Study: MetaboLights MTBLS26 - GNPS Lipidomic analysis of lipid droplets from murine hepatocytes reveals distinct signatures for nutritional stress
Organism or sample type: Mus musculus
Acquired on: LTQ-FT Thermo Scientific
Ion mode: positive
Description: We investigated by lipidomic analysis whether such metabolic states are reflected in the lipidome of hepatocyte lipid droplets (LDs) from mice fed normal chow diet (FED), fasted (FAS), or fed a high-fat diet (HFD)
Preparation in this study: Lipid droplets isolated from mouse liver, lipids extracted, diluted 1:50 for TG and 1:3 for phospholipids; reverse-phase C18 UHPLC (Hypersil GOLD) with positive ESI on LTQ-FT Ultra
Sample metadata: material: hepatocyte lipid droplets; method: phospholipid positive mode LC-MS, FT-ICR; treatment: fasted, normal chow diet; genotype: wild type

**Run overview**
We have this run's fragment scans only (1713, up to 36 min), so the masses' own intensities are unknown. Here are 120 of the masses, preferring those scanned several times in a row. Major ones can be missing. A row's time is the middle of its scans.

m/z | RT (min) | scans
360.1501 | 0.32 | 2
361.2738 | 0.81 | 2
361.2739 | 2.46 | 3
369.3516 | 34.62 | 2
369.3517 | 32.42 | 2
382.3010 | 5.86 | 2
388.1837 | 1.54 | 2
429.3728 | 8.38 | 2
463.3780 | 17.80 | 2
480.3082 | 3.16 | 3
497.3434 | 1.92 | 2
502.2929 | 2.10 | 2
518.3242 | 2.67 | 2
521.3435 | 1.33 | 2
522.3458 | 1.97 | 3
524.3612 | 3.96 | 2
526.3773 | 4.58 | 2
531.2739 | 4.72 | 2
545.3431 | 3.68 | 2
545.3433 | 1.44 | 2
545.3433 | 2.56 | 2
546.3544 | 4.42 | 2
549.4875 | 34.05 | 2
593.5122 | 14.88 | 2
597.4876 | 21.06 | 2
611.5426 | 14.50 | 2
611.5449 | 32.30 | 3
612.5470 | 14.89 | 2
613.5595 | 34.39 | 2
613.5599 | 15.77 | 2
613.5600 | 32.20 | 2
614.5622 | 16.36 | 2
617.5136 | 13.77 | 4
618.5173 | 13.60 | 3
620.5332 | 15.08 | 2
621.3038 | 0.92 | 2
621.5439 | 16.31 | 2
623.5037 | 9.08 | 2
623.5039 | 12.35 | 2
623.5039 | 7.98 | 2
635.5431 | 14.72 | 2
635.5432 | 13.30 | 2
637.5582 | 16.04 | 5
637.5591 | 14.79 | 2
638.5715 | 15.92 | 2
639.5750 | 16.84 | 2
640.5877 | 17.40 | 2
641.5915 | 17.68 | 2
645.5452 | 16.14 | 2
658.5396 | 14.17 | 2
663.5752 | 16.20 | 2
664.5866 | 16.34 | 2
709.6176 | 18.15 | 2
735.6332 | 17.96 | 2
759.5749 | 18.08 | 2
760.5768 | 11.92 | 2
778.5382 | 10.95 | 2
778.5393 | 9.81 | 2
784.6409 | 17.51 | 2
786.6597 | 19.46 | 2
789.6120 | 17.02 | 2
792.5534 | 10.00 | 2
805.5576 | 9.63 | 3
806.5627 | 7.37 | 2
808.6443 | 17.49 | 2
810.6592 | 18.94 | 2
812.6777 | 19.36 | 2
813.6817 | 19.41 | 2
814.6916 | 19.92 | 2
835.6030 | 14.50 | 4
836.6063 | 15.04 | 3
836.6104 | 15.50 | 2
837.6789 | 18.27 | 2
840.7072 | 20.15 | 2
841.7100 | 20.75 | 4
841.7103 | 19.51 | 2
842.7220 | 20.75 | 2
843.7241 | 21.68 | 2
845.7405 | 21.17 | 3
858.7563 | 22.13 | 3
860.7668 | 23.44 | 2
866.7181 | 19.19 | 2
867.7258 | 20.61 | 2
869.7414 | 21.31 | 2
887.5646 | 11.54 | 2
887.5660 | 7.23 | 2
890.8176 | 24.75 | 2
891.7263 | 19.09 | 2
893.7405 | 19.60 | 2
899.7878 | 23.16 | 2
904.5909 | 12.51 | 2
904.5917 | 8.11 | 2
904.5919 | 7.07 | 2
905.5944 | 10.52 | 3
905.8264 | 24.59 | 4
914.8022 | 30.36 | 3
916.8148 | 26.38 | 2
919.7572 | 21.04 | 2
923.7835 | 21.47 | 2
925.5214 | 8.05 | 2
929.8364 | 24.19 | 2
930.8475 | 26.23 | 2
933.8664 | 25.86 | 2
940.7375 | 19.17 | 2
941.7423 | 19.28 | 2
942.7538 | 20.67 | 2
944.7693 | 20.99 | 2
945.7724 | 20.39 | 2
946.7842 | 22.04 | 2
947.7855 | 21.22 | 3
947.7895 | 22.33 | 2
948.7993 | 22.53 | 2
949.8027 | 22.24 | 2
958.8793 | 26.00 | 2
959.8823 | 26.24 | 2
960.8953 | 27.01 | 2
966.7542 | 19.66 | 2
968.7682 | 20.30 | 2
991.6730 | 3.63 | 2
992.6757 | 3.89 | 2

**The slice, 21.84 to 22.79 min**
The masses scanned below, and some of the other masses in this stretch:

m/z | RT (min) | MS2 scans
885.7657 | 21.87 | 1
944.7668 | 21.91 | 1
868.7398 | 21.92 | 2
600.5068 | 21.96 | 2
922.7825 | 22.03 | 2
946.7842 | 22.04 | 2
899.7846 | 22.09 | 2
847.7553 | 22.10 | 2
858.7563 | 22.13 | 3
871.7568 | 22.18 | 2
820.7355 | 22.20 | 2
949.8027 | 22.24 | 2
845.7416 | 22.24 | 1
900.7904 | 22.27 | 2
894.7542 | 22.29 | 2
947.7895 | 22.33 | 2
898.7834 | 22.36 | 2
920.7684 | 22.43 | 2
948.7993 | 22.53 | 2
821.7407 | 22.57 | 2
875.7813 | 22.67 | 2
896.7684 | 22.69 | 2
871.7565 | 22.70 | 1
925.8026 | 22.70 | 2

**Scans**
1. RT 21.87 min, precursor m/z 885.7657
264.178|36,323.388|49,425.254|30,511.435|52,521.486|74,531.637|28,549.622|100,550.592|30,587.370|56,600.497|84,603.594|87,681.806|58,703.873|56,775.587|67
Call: Ion formula probably C55H101N2O6+. Another ion of the same compound would help confirm this. Confidence 0.66.
Fragment ions: 511.435 C31H59O5+; 521.486 C36H61N2+; 550.592 C37H76NO+; 600.497 C38H66NO4+

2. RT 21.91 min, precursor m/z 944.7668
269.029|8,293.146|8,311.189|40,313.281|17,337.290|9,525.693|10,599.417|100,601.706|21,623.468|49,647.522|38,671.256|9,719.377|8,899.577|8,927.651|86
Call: Ion formula probably C61H102NO6+. This scan alone may not settle the call. Confidence 0.70.
Fragment ions: 337.290 C25H37+; 623.468 C40H63O5+; 647.522 C40H71O6+

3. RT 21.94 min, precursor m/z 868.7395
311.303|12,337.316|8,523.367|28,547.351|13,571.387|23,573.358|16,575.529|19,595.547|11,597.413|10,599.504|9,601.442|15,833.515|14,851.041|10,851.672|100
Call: Ion formula probably C55H98NO6+. Much of the strong signal is not assigned to this ion.

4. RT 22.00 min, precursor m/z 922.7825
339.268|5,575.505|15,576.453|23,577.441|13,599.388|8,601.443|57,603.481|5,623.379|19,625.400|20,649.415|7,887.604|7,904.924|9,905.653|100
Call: Ion formula probably C59H104NO6+. Much of the strong signal is not assigned to this ion.

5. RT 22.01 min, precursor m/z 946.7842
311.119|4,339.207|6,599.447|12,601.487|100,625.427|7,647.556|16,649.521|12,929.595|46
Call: Ion C61H104NO6+, likely [M+NH4]+ of C61H100O6; structure open. Confidence 0.77.
Fragment ions: 601.487 C38H65O5+; 647.556 C41H75O5+; 649.521 C43H69O4+

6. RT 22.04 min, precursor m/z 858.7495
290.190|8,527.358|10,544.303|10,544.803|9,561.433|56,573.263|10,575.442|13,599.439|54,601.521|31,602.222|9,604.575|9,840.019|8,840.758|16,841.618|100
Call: Ion formula probably C54H100NO6+. Much of the strong signal is not assigned to this ion.

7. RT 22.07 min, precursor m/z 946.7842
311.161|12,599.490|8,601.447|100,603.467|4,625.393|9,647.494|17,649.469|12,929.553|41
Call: Ion C61H104NO6+, likely [M+NH4]+ of C61H100O6; structure open. Confidence 0.79.
Fragment ions: 601.447 C37H61O6+; 603.467 C37H63O6+

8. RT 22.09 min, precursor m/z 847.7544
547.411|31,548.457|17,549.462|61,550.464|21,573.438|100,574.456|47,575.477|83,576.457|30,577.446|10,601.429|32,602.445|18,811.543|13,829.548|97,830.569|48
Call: Ion formula probably C53H100NO6+. The selected precursor is its M+1 isotope peak.

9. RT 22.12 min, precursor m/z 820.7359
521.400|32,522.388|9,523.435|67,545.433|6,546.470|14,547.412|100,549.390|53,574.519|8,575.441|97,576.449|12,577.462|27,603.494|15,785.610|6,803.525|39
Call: Ion formula probably C51H98NO6+. This scan alone may not settle the call. Much of the strong signal is not assigned to this ion.

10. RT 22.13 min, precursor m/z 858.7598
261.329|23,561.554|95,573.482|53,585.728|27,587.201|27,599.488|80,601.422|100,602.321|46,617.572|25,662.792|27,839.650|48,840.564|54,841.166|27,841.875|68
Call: Ion formula probably C54H100NO6+. Much of the strong signal is not assigned to this ion.

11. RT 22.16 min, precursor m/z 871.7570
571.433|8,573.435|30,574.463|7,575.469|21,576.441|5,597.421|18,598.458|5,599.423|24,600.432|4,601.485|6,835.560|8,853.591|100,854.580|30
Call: Ion formula probably C59H99O4+. Much of the strong signal is not assigned to this ion.

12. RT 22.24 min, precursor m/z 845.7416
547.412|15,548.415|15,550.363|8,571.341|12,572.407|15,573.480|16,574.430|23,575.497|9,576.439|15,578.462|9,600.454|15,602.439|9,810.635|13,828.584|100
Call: Ion formula probably C53H98NO6+. The selected precursor is its M+1 isotope peak.

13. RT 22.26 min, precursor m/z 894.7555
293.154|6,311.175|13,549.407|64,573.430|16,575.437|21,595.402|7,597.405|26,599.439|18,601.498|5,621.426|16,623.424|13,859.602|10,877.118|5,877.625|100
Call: Ion formula probably C57H100NO6+. Much of the strong signal is not assigned to this ion.

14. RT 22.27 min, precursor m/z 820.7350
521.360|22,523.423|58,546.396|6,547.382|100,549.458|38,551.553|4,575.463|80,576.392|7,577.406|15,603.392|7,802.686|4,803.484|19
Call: Ion formula probably C51H98NO6+. This scan alone may not settle the call. Much of the strong signal is not assigned to this ion.

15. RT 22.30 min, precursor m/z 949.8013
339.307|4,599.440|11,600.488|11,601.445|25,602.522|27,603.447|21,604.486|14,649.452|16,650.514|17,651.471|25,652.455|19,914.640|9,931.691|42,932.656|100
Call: Ion formula probably C61H106NO6+. The selected precursor is its M+1 isotope peak.

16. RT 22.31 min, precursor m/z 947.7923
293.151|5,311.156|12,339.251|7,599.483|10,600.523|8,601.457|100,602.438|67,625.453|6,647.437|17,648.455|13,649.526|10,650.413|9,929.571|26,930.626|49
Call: Ion formula probably C61H104NO6+. The selected precursor is its M+1 isotope peak. Confidence 0.72.

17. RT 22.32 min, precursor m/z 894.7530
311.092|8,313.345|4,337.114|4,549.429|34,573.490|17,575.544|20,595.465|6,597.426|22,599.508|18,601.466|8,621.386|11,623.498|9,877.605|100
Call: Ion formula probably C57H100NO6+. Much of the strong signal is not assigned to this ion.

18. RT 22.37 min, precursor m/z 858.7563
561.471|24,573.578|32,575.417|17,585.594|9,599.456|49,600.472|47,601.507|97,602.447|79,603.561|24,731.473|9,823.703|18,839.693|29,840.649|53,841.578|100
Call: Ion formula probably C54H100NO6+. This scan alone may not settle the call. Much of the strong signal is not assigned to this ion.

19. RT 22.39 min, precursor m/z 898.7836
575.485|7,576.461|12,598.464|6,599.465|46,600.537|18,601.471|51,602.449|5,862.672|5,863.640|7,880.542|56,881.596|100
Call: Ion formula probably C57H104NO6+. This scan alone may not settle the call. Much of the strong signal is not assigned to this ion.

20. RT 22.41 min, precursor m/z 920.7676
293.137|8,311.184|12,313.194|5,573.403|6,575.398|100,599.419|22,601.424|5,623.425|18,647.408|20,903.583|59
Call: Ion formula probably C59H102NO6+. Much of the strong signal is not assigned to this ion.

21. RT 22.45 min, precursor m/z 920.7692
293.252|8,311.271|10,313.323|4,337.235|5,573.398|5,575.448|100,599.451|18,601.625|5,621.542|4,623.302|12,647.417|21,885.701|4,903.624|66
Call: Ion formula probably C59H102NO6+.
Fragment ions: 311.271 C23H35+; 337.235 C20H33O4+; 575.448 C39H59O3+; 601.625 C42H81O+; 621.542 C39H73O5+

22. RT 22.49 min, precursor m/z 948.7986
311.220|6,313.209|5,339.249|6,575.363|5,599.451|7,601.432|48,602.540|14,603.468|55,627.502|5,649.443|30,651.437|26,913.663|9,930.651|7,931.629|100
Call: Ion formula probably C61H106NO6+. Much of the strong signal is not assigned to this ion.

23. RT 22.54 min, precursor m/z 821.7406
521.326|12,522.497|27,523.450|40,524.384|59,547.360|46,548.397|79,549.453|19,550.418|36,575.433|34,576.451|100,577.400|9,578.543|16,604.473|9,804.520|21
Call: Ion formula probably C51H98NO6+. The selected precursor is its M+1 isotope peak.

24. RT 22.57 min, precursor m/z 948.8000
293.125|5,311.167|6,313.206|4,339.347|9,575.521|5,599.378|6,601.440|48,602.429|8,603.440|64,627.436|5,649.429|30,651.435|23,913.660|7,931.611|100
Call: Ion formula probably C61H106NO6+. This scan alone may not settle the call. Much of the strong signal is not assigned to this ion.

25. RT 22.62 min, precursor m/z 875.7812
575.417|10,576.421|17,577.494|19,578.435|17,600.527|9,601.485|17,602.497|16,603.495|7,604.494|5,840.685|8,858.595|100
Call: Ion formula probably C55H104NO6+. The selected precursor is its M+1 isotope peak.

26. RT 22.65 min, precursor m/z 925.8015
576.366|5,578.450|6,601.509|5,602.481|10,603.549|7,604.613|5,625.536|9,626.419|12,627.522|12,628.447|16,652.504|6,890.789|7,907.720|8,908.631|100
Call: Ion formula probably C59H106NO6+. The selected precursor is its M+1 isotope peak.

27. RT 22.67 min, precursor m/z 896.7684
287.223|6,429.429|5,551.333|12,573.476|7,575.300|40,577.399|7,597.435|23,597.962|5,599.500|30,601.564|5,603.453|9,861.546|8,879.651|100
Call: Ion formula probably C57H102NO6+. Much of the strong signal is not assigned to this ion.

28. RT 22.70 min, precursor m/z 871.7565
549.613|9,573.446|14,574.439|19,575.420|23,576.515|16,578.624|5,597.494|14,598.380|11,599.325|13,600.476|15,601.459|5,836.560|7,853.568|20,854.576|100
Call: Ion formula probably C55H100NO6+. The selected precursor is its M+1 isotope peak.

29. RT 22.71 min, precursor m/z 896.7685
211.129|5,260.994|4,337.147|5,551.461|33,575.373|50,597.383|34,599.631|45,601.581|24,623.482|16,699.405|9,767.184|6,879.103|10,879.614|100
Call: Ion formula probably C57H102NO6+. Much of the strong signal is not assigned to this ion.

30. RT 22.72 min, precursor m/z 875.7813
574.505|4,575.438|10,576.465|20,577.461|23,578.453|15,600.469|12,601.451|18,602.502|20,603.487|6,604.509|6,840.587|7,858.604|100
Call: Ion formula probably C55H104NO6+. The selected precursor is its M+1 isotope peak.

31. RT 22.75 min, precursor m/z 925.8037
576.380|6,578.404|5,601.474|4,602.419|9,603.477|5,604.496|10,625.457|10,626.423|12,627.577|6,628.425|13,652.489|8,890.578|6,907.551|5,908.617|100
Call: Ion formula probably C59H106NO6+. The selected precursor is its M+1 isotope peak.

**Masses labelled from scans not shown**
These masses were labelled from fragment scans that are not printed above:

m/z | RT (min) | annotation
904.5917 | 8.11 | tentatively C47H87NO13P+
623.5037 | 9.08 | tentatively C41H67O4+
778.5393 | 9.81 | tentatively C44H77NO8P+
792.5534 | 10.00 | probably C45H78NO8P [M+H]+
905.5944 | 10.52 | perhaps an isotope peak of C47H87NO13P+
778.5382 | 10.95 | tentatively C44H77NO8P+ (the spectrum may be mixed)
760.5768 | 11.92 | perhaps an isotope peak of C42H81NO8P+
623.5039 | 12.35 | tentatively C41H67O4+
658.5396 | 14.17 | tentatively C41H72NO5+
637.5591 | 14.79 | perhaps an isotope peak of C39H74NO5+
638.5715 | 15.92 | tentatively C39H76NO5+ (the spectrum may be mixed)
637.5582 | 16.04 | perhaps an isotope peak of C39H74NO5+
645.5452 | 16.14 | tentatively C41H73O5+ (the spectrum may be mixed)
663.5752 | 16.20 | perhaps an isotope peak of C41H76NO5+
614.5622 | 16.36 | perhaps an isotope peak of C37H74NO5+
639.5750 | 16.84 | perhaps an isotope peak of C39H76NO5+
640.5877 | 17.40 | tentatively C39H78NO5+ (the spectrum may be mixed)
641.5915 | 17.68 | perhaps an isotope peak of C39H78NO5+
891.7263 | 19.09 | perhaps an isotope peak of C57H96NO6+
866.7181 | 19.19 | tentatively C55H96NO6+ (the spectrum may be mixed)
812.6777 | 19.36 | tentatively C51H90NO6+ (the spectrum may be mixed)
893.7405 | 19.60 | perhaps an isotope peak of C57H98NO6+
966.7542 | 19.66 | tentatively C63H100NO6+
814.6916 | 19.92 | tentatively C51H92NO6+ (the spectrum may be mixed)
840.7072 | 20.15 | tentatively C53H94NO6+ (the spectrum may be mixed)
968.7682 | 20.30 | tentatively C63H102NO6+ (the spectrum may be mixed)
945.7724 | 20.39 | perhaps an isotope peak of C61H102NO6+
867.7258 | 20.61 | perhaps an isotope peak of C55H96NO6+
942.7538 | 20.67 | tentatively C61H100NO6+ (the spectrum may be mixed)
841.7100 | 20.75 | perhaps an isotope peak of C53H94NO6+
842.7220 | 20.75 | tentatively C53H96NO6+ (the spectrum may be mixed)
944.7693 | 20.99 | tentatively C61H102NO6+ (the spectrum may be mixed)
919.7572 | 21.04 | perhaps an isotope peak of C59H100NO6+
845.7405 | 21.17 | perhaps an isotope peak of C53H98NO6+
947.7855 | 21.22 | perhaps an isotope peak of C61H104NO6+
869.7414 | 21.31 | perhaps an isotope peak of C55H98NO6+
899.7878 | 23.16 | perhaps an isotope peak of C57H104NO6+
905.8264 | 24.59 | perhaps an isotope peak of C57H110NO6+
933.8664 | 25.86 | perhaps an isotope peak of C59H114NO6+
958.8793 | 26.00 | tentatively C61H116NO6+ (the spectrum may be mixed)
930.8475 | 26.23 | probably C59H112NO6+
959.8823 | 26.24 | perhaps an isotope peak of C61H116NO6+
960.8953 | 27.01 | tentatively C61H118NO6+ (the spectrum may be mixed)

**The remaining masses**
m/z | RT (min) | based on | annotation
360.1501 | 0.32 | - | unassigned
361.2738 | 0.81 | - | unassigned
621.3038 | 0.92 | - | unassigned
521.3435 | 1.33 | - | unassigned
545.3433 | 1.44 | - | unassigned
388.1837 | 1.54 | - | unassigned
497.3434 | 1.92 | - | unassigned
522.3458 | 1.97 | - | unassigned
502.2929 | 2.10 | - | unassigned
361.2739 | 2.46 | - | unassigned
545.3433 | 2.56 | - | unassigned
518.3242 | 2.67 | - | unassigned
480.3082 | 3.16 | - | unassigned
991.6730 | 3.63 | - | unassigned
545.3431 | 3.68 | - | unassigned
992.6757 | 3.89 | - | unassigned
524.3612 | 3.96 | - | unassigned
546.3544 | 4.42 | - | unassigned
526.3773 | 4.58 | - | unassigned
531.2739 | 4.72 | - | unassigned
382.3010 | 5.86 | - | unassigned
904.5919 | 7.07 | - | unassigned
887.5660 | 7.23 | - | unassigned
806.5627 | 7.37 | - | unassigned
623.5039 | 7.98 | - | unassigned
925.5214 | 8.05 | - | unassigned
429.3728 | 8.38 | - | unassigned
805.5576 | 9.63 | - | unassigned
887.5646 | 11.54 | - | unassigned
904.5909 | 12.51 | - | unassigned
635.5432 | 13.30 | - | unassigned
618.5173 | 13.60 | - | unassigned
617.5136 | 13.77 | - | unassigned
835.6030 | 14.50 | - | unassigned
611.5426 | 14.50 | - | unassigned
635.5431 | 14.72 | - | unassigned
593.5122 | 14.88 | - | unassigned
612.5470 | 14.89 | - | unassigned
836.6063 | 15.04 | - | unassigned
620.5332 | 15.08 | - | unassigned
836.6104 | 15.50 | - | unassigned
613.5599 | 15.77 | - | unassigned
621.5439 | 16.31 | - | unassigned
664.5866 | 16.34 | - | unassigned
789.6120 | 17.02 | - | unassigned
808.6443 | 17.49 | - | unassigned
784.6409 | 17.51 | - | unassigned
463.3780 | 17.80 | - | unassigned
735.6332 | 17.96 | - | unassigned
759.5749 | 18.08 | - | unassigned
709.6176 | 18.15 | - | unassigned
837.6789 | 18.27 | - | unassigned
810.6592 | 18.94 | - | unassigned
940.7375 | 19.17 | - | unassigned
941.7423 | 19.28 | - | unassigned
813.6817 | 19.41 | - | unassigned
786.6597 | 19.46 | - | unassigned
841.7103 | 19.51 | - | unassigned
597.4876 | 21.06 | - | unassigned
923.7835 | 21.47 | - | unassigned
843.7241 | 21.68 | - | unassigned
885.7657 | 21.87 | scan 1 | tentatively C55H101N2O6+
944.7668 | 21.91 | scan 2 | tentatively C61H102NO6+
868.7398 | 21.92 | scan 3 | tentatively C55H98NO6+ (the spectrum may be mixed)
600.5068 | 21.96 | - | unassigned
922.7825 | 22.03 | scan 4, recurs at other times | tentatively C59H104NO6+ (the spectrum may be mixed) (perhaps background, or a peak's tail)
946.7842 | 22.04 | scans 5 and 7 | probably C61H100O6 [M+NH4]+
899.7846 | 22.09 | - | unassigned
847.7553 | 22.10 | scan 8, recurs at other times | perhaps an isotope peak of C53H100NO6+ (perhaps background, or a peak's tail)
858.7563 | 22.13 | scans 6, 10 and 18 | tentatively C54H100NO6+ (the spectrum may be mixed)
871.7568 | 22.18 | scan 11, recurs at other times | tentatively C59H99O4+ (the spectrum may be mixed) (perhaps background, or a peak's tail)
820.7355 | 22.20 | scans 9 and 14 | tentatively C51H98NO6+ (the spectrum may be mixed)
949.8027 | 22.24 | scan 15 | perhaps an isotope peak of C61H106NO6+
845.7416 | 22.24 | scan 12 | perhaps an isotope peak of C53H98NO6+
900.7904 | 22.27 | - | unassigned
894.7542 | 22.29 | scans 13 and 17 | tentatively C57H100NO6+ (the spectrum may be mixed)
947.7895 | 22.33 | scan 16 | perhaps an isotope peak of C61H104NO6+
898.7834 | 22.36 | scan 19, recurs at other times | tentatively C57H104NO6+ (the spectrum may be mixed) (perhaps background, or a peak's tail)
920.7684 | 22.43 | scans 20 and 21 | tentatively C59H102NO6+ (the spectrum may be mixed)
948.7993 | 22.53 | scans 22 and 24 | tentatively C61H106NO6+ (the spectrum may be mixed)
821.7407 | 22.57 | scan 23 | perhaps an isotope peak of C51H98NO6+
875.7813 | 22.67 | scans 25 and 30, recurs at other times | perhaps an isotope peak of C55H104NO6+ (perhaps background, or a peak's tail)
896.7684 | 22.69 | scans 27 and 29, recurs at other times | tentatively C57H102NO6+ (the spectrum may be mixed) (perhaps background, or a peak's tail)
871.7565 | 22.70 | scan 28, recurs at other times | perhaps an isotope peak of C55H100NO6+ (perhaps background, or a peak's tail)
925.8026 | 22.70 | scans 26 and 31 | perhaps an isotope peak of C59H106NO6+
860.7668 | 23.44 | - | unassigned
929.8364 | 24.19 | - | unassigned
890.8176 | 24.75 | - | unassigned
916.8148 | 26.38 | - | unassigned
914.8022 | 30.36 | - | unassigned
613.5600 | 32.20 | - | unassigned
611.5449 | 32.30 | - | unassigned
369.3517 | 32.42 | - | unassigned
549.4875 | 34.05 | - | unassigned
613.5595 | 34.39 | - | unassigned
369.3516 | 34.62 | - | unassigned